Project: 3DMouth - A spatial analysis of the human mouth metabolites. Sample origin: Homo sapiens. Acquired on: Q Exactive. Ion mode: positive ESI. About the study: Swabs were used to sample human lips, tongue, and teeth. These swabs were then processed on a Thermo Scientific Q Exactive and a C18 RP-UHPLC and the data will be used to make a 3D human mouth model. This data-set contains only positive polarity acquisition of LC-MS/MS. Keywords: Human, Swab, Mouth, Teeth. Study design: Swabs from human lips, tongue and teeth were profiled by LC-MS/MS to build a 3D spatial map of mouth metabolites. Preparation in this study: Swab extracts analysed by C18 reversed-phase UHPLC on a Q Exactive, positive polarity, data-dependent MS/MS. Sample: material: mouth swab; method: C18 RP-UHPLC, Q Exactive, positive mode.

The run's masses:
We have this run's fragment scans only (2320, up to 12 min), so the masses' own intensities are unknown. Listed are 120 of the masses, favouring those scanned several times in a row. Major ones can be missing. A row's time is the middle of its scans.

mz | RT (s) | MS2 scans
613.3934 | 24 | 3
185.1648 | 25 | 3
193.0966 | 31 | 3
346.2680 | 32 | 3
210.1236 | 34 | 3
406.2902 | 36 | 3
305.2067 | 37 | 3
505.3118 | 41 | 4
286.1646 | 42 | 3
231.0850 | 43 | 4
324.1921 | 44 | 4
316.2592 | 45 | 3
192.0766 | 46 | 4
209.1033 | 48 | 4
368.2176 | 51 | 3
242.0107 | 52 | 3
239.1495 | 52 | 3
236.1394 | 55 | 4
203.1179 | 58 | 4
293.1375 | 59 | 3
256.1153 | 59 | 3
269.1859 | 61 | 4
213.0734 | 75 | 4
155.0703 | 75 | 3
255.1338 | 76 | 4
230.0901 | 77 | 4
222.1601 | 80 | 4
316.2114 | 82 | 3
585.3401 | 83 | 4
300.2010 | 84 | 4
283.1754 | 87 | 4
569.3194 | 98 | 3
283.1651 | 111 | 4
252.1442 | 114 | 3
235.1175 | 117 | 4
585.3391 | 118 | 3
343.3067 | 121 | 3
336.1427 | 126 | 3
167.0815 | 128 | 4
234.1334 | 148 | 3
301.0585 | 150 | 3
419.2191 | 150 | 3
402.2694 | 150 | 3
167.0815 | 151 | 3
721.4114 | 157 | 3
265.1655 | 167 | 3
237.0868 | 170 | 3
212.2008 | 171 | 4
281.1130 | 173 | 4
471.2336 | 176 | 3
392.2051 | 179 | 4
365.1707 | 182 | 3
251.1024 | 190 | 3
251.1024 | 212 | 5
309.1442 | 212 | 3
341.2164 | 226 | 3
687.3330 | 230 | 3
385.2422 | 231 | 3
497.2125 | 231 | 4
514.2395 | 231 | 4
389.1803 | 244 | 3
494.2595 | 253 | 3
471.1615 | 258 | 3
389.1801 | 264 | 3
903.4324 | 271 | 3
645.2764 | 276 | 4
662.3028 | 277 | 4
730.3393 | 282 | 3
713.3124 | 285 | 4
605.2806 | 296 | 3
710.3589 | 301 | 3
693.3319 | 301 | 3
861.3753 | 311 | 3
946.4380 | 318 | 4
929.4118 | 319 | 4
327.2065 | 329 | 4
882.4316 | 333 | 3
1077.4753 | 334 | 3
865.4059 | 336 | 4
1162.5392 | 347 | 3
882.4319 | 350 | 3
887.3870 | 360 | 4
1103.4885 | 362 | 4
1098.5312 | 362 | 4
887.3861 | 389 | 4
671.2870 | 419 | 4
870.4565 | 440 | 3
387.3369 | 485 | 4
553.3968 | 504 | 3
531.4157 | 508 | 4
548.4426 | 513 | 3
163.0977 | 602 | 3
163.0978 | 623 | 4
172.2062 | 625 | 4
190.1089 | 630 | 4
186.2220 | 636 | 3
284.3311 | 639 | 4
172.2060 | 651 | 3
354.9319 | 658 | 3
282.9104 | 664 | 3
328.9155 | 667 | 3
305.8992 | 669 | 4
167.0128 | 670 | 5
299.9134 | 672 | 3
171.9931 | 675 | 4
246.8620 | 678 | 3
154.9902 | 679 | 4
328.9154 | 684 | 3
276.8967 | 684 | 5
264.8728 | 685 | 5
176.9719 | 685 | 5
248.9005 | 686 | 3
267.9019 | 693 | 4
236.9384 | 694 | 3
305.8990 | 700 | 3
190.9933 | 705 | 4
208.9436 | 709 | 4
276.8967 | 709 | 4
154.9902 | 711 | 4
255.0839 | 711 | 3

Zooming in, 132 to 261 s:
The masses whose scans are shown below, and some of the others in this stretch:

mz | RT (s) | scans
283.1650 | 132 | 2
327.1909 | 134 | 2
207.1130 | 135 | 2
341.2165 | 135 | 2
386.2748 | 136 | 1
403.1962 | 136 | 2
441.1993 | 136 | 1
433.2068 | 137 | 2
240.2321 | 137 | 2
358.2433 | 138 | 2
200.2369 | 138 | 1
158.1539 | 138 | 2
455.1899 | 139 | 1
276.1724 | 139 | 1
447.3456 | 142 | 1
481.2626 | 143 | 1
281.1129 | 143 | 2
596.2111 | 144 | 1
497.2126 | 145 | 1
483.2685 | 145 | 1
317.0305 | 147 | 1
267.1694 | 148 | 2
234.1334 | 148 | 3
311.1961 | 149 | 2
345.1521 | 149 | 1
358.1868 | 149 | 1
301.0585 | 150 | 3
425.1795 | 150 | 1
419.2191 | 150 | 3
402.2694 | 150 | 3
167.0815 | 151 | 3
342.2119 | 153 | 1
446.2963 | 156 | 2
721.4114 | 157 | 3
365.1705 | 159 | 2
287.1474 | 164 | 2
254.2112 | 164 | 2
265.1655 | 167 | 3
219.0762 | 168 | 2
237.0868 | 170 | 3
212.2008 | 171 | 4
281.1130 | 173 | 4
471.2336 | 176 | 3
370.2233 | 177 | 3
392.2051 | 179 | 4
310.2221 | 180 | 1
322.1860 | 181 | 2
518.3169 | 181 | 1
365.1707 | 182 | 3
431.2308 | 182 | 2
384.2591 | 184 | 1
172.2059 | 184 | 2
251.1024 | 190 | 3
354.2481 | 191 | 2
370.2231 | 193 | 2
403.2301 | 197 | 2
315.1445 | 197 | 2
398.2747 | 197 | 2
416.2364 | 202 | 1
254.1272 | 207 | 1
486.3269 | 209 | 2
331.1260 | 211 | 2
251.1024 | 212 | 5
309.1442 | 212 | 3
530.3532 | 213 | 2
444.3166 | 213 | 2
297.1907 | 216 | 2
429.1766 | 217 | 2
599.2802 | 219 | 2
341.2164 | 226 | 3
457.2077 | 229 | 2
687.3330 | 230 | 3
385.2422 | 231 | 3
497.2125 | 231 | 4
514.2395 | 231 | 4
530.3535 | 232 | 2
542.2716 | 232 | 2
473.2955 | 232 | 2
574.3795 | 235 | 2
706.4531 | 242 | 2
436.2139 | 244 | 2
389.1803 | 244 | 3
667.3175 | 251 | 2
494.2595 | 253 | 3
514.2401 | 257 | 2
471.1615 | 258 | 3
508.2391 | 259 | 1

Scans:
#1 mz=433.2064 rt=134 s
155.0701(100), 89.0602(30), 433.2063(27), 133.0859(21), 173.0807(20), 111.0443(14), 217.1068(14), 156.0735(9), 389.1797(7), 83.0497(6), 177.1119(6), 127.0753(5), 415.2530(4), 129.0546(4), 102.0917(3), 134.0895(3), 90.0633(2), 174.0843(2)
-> Tentatively 1,4,7,14,17,20-hexaoxacyclohexacosane-8,13,21,26-tetrone, O=C1CCCCC(=O)OCCOCCOC(=O)CCCCC(=O)OCCOCCO1 or a related isomer (C20H32O10, [M+H]+). (p = 0.50).
Structure candidates for C20H32O10 [M+H]+, most likely first:
1,4,7,14,17,20-hexaoxacyclohexacosane-8,13,21,26-tetrone, O=C1CCCCC(=O)OCCOCCOC(=O)CCCCC(=O)OCCOCCO1, p=0.33
not listed, p=0.67
Peaks:
433.2063 precursor
389.1797 C18H29O9+
217.1068 C10H17O5+
177.1119 C8H17O4+
173.0807 C8H13O4+
133.0859 C6H13O3+
129.0546 C6H9O3+
127.0753 C7H11O2+
111.0443 C6H7O2+
89.0602 C4H9O2+
83.0497 C5H7O+

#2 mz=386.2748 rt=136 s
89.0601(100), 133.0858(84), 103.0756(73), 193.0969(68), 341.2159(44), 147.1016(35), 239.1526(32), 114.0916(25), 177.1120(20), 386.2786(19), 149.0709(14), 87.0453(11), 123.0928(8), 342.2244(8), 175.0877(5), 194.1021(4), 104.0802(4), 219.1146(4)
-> Ion formula probably C17H40NO8+. (p = 0.59).
Peaks:
386.2786 precursor
341.2159 C15H33O8+
239.1526 C10H23O6+
177.1120 C8H17O4+
147.1016 C7H15O3+
133.0858 C6H13O3+
103.0756 C5H11O2+
89.0601 C4H9O2+
87.0453 C4H7O2+

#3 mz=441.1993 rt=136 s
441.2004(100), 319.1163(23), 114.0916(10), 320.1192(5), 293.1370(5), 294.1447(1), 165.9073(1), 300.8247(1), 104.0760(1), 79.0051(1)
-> Ion formula probably C23H26N6NaO2+. This ion alone may not settle the call. (p = 0.68).
Peaks:
441.2004 precursor
319.1163 C16H16N4NaO2+
293.1370 C15H18N4NaO+
114.0916 C6H12NO+

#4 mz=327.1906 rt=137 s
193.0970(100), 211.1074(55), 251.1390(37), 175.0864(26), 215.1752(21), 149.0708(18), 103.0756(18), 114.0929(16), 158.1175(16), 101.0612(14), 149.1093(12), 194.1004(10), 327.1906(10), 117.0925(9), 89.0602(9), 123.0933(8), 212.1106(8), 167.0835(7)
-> Fragments with one fitting formula: 123.0933 C7H11N2+, 89.0602 C4H9O2+. Tentative formulas, best first: C16H27N2O5+, score 0.13. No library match.

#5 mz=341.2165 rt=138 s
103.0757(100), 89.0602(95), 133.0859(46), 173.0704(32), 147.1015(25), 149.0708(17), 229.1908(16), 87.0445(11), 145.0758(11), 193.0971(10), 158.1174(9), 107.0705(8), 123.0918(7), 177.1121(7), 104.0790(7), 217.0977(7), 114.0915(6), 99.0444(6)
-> Tentatively COCCOCCOCCOCCOCCOCCOCCO or a related isomer (C15H32O8, [M+H]+). (p = 0.51).
Structure candidates for C15H32O8 [M+H]+, most likely first:
COCCOCCOCCOCCOCCOCCOCCO, p=0.35
not listed, p=0.65
Peaks:
177.1121 C8H17O4+
147.1015 C7H15O3+
133.0859 C6H13O3+
107.0705 C4H11O3+
103.0757 C5H11O2+
99.0444 C5H7O2+
89.0602 C4H9O2+
87.0445 C4H7O2+

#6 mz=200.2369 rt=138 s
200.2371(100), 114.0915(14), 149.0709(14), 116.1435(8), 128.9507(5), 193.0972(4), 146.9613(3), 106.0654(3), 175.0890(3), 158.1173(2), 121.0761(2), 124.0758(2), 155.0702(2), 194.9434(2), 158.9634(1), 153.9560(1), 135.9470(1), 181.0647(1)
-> Ion formula probably C13H30N+.

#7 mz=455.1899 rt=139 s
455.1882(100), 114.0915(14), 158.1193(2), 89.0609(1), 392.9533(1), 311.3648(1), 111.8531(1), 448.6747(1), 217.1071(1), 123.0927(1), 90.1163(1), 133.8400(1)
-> Ion formula probably C20H32NaO10+. This ion alone may not settle the call.

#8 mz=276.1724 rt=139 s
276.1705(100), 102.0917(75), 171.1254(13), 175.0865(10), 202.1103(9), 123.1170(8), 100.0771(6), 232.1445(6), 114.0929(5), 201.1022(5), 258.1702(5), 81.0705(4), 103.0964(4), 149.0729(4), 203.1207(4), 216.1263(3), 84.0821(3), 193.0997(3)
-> Tentative formulas, best first: C15H22N3O2+, score 0.35. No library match.

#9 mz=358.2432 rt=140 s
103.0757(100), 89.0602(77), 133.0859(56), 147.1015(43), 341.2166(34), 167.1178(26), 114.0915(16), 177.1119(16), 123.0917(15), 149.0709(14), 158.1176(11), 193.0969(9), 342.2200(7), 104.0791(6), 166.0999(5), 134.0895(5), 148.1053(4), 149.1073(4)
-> Elutes with scan 5, and the two masses fit one molecule, C15H32O8, as [M+H]+ there and [M+NH4]+ here. Tentatively COCCOCCOCCOCCOCCOCCOCCO or a related isomer (C15H32O8, [M+NH4]+). (p = 0.51).
Structure candidates for C15H32O8 [M+NH4]+, most likely first:
COCCOCCOCCOCCOCCOCCOCCO, p=0.31
not listed, p=0.69
Peaks:
341.2166 C15H33O8+
177.1119 C8H17O4+
158.1176 C8H16NO2+
147.1015 C7H15O3+
133.0859 C6H13O3+
103.0757 C5H11O2+
89.0602 C4H9O2+

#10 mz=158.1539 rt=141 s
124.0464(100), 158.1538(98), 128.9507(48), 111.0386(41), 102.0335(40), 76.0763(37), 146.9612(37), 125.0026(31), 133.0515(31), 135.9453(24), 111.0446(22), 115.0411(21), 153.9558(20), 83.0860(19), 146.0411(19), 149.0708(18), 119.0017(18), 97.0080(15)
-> C9H20NO+; most likely C9H19NO as [M+H]+. No structure assigned. Much of the strong signal is not assigned to this ion.

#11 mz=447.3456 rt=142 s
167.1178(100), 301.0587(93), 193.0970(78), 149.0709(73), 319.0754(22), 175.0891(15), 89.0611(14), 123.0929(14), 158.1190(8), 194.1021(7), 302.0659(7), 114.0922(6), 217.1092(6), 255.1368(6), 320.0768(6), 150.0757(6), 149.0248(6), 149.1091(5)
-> Fragments with one fitting formula: 123.0929 C7H11N2+, 89.0611 C4H9O2+. Formula: undetermined. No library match.

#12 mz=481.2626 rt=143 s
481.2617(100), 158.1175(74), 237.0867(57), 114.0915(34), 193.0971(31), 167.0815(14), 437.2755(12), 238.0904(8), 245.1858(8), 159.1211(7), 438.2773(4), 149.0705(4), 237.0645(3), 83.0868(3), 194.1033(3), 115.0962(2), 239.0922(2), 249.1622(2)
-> The ion is C20H42NaO11+. This ion alone may not settle the call.

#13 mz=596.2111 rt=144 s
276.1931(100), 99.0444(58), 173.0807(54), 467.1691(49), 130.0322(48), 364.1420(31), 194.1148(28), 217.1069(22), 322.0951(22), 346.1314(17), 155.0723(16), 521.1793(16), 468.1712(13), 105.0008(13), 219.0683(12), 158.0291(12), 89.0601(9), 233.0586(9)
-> C23H38N3O13S+; most likely C23H37N3O13S as [M+H]+. No structure assigned. (p = 0.83). Class: Carboxylic acids and derivatives.
Structure candidates for C23H37N3O13S [M+H]+, most likely first:
NC(CCC(=O)NC(CSCCC(=O)OCCOCCOC(=O)CCCCC(=O)O)C(=O)NCC(=O)O)C(=O)O (in silico), p=0.10
not listed, p=0.90
Peaks:
521.1793 C21H33N2O11S+
276.1931 C12H26N3O4+
194.1148 C6H16N3O4+
173.0807 C8H13O4+
130.0322 C5H8NOS+
105.0008 C3H5O2S+
99.0444 C5H7O2+
89.0601 C4H9O2+

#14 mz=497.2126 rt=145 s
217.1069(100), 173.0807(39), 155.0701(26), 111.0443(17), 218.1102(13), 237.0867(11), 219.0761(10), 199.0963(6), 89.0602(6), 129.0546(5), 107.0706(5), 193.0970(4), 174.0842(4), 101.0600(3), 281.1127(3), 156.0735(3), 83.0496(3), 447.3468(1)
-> Likely magnesium adduct ion: MgC17H37N4O9S+. This scan alone may not settle the call. (p = 0.69)

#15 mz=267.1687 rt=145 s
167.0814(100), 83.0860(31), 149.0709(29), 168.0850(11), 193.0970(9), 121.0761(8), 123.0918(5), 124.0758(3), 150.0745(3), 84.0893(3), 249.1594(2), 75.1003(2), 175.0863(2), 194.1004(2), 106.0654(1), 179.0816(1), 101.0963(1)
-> Ion formula probably C14H23N2O3+. (p = 0.86).
Peaks:
193.0970 C10H13N2O2+
167.0814 C8H11N2O2+
149.0709 C8H9N2O+
123.0918 C7H11N2+
121.0761 C7H9N2+
83.0860 C6H11+

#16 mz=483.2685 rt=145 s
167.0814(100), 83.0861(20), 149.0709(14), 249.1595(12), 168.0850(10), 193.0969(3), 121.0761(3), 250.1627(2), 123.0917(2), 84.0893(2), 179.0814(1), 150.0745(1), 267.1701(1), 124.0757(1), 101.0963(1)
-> Fragments with one fitting formula: 83.0861 C6H11+. Tentative formulas, best first: C28H39N2O3S+, score 0.08. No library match.

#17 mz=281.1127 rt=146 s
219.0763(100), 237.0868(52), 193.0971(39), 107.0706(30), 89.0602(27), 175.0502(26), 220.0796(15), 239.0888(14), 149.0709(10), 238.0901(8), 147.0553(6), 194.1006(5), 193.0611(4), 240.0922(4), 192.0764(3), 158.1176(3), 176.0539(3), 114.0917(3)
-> Fragments with one fitting formula: 89.0602 C4H9O2+. Commonly read as 89.0602 (polyethylene glycol unit), though other structures fit. Tentative formulas, best first: C13H17N2O5+, score 0.13. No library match.

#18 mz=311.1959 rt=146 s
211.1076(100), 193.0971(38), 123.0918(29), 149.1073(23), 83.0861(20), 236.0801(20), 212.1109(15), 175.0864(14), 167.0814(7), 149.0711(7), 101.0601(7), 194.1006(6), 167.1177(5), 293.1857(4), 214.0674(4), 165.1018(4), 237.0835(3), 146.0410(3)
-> Ion formula probably C16H27N2O4+. (p = 0.65).
Peaks:
293.1857 C16H25N2O3+
211.1076 C10H15N2O3+
193.0971 C10H13N2O2+
167.1177 C9H15N2O+
167.0814 C8H11N2O2+
149.1073 C9H13N2+
149.0711 C8H9N2O+
123.0918 C7H11N2+
101.0601 C5H9O2+
83.0861 C6H11+

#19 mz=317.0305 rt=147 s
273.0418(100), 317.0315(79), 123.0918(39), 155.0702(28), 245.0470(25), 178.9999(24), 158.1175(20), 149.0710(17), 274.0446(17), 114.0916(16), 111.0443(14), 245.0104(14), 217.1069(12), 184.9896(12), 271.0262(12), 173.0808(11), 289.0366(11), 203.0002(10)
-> Losses from the precursor: CO to 289.0366, CO2 to 273.0418, CH2O2 to 271.0262, C5H8O4 to 184.9896. Formula: undetermined. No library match.

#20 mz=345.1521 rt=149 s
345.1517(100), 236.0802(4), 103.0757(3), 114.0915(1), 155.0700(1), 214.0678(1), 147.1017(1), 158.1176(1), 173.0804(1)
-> Ion formula probably C14H26NaO8+.

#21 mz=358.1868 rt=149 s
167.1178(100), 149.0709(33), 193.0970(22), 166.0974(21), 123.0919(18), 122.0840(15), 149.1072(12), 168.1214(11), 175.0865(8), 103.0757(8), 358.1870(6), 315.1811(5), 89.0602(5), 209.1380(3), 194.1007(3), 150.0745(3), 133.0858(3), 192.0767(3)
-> C18H24N5O3+; most likely C18H23N5O3 as [M+H]+. No structure assigned. (p = 0.86).
Peaks:
358.1870 precursor
315.1811 C17H23N4O2+
193.0970 C10H13N2O2+
175.0865 C10H11N2O+
167.1178 C9H15N2O+
166.0974 C8H12N3O+
149.1072 C9H13N2+
149.0709 C8H9N2O+
123.0919 C7H11N2+
103.0757 C5H11O2+

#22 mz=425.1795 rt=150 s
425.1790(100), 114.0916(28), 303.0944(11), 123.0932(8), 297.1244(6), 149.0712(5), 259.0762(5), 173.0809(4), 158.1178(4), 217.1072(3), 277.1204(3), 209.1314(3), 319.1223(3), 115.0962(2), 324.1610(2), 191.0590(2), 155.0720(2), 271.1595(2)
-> Fragments with one fitting formula: 123.0932 C7H11N2+. Formula: undetermined. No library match.

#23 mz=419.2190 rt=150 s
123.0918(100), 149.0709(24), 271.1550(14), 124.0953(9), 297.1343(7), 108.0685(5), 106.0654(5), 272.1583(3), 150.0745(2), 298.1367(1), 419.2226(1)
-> Tentatively Cc1ccc(NC(=O)NC(C)c2ccccn2)cc1NC(=O)NC(C)c1ccccn1 or a related isomer (C23H26N6O2, [M+H]+). (p = 0.51). Class: Benzene and substituted derivatives.
Peaks:
419.2226 precursor
297.1343 C16H17N4O2+
271.1550 C15H19N4O+
149.0709 C8H9N2O+
123.0918 C7H11N2+
106.0654 C7H8N+

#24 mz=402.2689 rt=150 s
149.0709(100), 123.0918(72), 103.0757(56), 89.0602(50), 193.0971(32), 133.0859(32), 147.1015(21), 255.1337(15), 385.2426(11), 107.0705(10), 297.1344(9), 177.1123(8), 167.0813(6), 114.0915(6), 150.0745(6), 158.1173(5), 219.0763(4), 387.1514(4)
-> Ion formula probably C17H40NO9+. (p = 0.75).
Peaks:
385.2426 C17H37O9+
177.1123 C8H17O4+
158.1173 C8H16NO2+
147.1015 C7H15O3+
133.0859 C6H13O3+
107.0705 C4H11O3+
103.0757 C5H11O2+
89.0602 C4H9O2+

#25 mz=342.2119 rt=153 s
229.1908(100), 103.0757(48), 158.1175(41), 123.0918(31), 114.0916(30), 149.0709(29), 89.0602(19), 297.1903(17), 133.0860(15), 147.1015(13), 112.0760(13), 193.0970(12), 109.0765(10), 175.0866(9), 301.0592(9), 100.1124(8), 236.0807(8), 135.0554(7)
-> Ion formula probably C14H32NO8+. This scan alone may not settle the call. (p = 0.74).
Peaks:
297.1903 C13H29O7+
158.1175 C8H16NO2+
147.1015 C7H15O3+
133.0860 C6H13O3+
103.0757 C5H11O2+
89.0602 C4H9O2+

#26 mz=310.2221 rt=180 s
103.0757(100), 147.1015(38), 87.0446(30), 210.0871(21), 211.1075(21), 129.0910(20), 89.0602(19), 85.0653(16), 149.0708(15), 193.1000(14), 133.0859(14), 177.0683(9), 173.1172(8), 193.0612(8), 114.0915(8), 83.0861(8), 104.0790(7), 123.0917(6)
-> The ion is C14H32NO6+. (p = 0.98).
Peaks:
147.1015 C7H15O3+
133.0859 C6H13O3+
129.0910 C7H13O2+
103.0757 C5H11O2+
89.0602 C4H9O2+
87.0446 C4H7O2+
85.0653 C5H9O+
83.0861 C6H11+

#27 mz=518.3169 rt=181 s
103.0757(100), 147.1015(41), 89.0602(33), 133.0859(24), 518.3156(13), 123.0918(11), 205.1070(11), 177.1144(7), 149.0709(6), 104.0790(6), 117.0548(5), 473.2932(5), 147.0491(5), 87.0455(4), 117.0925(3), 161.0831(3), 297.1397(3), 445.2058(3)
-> C22H48NO12+; most likely C22H44O12 as [M+NH4]+. No structure assigned. (p = 0.94). Class: Carboxylic acids and derivatives.
Structure candidates for C22H44O12 [M+NH4]+, most likely first:
COCCOCCOCCOCCOCCOCCOCCOCCOCCOCCC(=O)O, p=0.22
COCCOCCOCCOCCOCCOCCOCCOCCOCCOCCOC=O (in silico), p=0.12
COCCOCCOCCOCCOCCOCCOCCOCCOCCOCC(=O)OC, p=0.05
not listed, p=0.61
Peaks:
518.3156 precursor
473.2932 C21H45O11+
205.1070 C9H17O5+
177.1144 C8H17O4+
147.1015 C7H15O3+
133.0859 C6H13O3+
117.0548 C5H9O3+
103.0757 C5H11O2+
89.0602 C4H9O2+

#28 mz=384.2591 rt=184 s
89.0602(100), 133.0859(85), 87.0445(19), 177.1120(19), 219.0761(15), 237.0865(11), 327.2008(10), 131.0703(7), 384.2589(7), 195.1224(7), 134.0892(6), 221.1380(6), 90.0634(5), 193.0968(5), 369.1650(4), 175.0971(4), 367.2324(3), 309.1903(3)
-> C17H38NO8+; most likely C17H34O8 as [M+NH4]+. No structure assigned. (p = 0.92).
Structure candidates for C17H34O8 [M+NH4]+, most likely first:
C=C(C)OCCOCCOCCOCCOCCOCCOCCO, p=0.20
CC1(C)OCCOCCOCCOCCOCCOCCOCCO1 (in silico), p=0.15
not listed, p=0.65
Peaks:
384.2589 precursor
327.2008 C14H31O8+
221.1380 C10H21O5+
195.1224 C8H19O5+
177.1120 C8H17O4+
175.0971 C8H15O4+
133.0859 C6H13O3+
131.0703 C6H11O3+
89.0602 C4H9O2+
87.0445 C4H7O2+

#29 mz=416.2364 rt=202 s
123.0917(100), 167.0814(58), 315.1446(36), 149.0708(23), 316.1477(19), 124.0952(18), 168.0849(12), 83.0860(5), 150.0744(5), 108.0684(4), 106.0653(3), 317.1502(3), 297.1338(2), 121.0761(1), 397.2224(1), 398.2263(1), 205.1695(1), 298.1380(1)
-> Ion formula probably C22H31N4O4+. What was isolated is the M+1 isotope of that ion. (p = 0.54)

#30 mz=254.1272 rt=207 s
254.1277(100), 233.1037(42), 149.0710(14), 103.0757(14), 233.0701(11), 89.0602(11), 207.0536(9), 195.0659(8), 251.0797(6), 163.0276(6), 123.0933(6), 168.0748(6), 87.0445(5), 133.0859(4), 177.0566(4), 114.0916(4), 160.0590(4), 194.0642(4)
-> Fragments with one fitting formula: 123.0933 C7H11N2+, 89.0602 C4H9O2+, 87.0445 C4H7O2+. Commonly read as 89.0602 (polyethylene glycol unit), though other structures fit. Formula: undetermined. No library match.

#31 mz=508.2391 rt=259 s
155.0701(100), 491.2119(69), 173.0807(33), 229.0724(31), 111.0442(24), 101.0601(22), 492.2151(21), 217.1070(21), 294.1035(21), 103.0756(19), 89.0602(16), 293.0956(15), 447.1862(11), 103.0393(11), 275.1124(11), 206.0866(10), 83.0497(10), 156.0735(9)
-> C22H38NO12+; most likely C22H34O12 as [M+NH4]+. No structure assigned. (p = 0.83). Class: Carboxylic acids and derivatives.
Peaks:
491.2119 C22H35O12+
447.1862 C20H31O11+
275.1124 C12H19O7+
229.0724 C10H13O6+
217.1070 C10H17O5+
173.0807 C8H13O4+
111.0442 C6H7O2+
103.0756 C5H11O2+
103.0393 C4H7O3+
101.0601 C5H9O2+
89.0602 C4H9O2+
83.0497 C5H7O+

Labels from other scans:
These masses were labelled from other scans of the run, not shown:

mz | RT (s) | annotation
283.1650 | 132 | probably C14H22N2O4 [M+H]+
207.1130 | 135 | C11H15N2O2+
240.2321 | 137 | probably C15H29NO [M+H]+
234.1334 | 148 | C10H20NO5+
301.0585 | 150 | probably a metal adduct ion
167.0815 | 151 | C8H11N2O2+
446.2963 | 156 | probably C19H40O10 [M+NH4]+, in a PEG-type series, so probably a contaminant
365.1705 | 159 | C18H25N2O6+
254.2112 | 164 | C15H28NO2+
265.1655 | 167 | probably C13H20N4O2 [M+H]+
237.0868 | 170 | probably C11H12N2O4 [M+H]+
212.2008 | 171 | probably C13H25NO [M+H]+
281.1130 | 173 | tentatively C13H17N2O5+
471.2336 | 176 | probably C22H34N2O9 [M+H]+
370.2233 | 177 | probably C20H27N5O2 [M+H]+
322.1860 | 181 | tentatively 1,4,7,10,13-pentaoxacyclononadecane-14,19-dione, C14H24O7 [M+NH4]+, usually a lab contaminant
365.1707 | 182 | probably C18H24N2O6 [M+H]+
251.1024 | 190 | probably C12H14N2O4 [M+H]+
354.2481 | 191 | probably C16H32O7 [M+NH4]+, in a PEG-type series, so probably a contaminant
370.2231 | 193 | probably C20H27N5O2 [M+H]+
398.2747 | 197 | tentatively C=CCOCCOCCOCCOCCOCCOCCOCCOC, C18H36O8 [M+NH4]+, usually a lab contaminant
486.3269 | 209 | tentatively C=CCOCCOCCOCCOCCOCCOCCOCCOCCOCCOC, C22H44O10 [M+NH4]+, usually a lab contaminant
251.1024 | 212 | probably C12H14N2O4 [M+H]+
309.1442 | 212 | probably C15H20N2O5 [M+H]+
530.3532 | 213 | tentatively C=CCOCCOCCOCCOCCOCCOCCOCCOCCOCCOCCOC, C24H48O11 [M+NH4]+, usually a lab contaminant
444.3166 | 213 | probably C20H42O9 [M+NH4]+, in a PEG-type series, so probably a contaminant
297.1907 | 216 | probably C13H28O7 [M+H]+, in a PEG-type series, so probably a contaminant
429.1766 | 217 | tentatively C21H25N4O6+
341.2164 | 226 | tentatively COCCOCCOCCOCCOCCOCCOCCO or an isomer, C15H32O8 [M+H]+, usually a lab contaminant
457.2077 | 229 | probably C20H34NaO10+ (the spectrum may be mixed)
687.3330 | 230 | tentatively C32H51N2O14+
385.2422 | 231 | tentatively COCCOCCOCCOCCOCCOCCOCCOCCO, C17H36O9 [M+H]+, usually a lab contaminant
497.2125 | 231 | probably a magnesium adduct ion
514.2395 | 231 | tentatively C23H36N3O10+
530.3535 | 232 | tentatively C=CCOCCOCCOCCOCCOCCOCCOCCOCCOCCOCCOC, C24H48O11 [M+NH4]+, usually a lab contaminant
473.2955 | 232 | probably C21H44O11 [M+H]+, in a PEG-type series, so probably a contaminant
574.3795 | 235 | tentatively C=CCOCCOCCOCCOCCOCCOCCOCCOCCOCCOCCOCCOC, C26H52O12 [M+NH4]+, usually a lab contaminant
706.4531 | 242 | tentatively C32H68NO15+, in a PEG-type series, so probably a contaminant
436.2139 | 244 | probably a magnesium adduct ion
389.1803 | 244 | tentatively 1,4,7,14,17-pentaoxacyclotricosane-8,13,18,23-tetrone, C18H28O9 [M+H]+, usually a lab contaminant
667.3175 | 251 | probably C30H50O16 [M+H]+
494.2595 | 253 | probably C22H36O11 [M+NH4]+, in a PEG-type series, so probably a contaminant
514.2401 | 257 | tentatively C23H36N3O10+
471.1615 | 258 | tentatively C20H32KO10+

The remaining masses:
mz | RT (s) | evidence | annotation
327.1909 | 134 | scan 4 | unknown
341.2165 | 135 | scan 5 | tentatively COCCOCCOCCOCCOCCOCCOCCO or an isomer, C15H32O8 [M+H]+, usually a lab contaminant
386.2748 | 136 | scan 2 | tentatively C17H40NO8+
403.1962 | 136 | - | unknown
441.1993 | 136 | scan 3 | tentatively C23H26N6NaO2+
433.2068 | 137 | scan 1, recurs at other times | tentatively 1,4,7,14,17,20-hexaoxacyclohexacosane-8,13,21,26-tetrone or an isomer, C20H32O10 [M+H]+, usually a lab contaminant (perhaps background, or a peak's tail)
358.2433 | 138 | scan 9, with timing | probably [M+NH4]+ of the molecule that gives 341.2165 (tentatively COCCOCCOCCOCCOCCOCCOCCO or an isomer), usually a lab contaminant
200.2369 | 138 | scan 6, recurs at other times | tentatively C13H30N+ (perhaps background, or a peak's tail)
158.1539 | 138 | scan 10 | probably C9H19NO [M+H]+ (the spectrum may be mixed)
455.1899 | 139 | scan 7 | tentatively C20H32NaO10+
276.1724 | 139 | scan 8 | unknown
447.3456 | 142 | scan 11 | unknown
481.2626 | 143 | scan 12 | probably C20H42NaO11+
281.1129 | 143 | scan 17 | unknown
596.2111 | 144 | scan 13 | probably C23H37N3O13S [M+H]+
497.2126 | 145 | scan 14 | probably a magnesium adduct ion
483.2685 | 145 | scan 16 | unknown
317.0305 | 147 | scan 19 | unknown
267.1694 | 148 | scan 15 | tentatively C14H23N2O3+
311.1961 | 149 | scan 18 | tentatively C16H27N2O4+
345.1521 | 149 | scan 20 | tentatively C14H26NaO8+
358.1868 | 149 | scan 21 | probably C18H23N5O3 [M+H]+
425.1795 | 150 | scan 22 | unknown
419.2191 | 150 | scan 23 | tentatively Cc1ccc(NC(=O)NC(C)c2ccccn2)cc1NC(=O)NC(C)c1ccccn1 or an isomer, C23H26N6O2 [M+H]+
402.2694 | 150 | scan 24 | tentatively C17H40NO9+, in a PEG-type series, so probably a contaminant
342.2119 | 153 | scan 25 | tentatively C14H32NO8+
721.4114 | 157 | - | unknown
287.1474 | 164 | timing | probably [M+Na]+ of the molecule that gives 265.1655 (C13H20N4O2)
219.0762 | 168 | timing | probably [M+H-H2O]+ of the molecule that gives 237.0868 (C11H12N2O4)
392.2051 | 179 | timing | probably [M+Na]+ of the molecule that gives 370.2233 (C20H27N5O2)
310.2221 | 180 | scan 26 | C14H32NO6+, in a PEG-type series, so probably a contaminant
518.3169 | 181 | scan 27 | probably C22H44O12 [M+NH4]+
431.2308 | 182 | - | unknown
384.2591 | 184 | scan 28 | probably C17H34O8 [M+NH4]+
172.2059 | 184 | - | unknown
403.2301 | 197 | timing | probably [M+Na]+ of the molecule that gives 398.2747 (tentatively C=CCOCCOCCOCCOCCOCCOCCOCCOC), usually a lab contaminant
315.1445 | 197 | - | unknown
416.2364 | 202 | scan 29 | perhaps an isotope peak of C22H31N4O4+
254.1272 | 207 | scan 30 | unknown
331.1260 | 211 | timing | probably [M+Na]+ of the molecule that gives 309.1442 (C15H20N2O5)
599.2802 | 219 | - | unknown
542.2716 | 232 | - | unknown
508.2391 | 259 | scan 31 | probably C22H34O12 [M+NH4]+

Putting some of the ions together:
- At 135 s, 2 masses probably come from one molecule, tentatively COCCOCCOCCOCCOCCOCCOCCO or an isomer (C15H32O8), usually a lab contaminant: 341.2165 [M+H]+ and 358.2433 [M+NH4]+.
- At 167 s, 2 masses probably come from one molecule, C13H20N4O2: 265.1655 [M+H]+ and 287.1474 [M+Na]+.
- At 170 s, 2 masses probably come from one molecule, C11H12N2O4: 237.0868 [M+H]+ and 219.0762 [M+H-H2O]+.
- At 177 s, 2 masses probably come from one molecule, C20H27N5O2: 370.2233 [M+H]+ and 392.2051 [M+Na]+.
- At 197 s, 2 masses probably come from one molecule, tentatively C=CCOCCOCCOCCOCCOCCOCCOCCOC (C18H36O8), usually a lab contaminant: 398.2747 [M+NH4]+ and 403.2301 [M+Na]+.
- At 212 s, 2 masses probably come from one molecule, C15H20N2O5: 309.1442 [M+H]+ and 331.1260 [M+Na]+.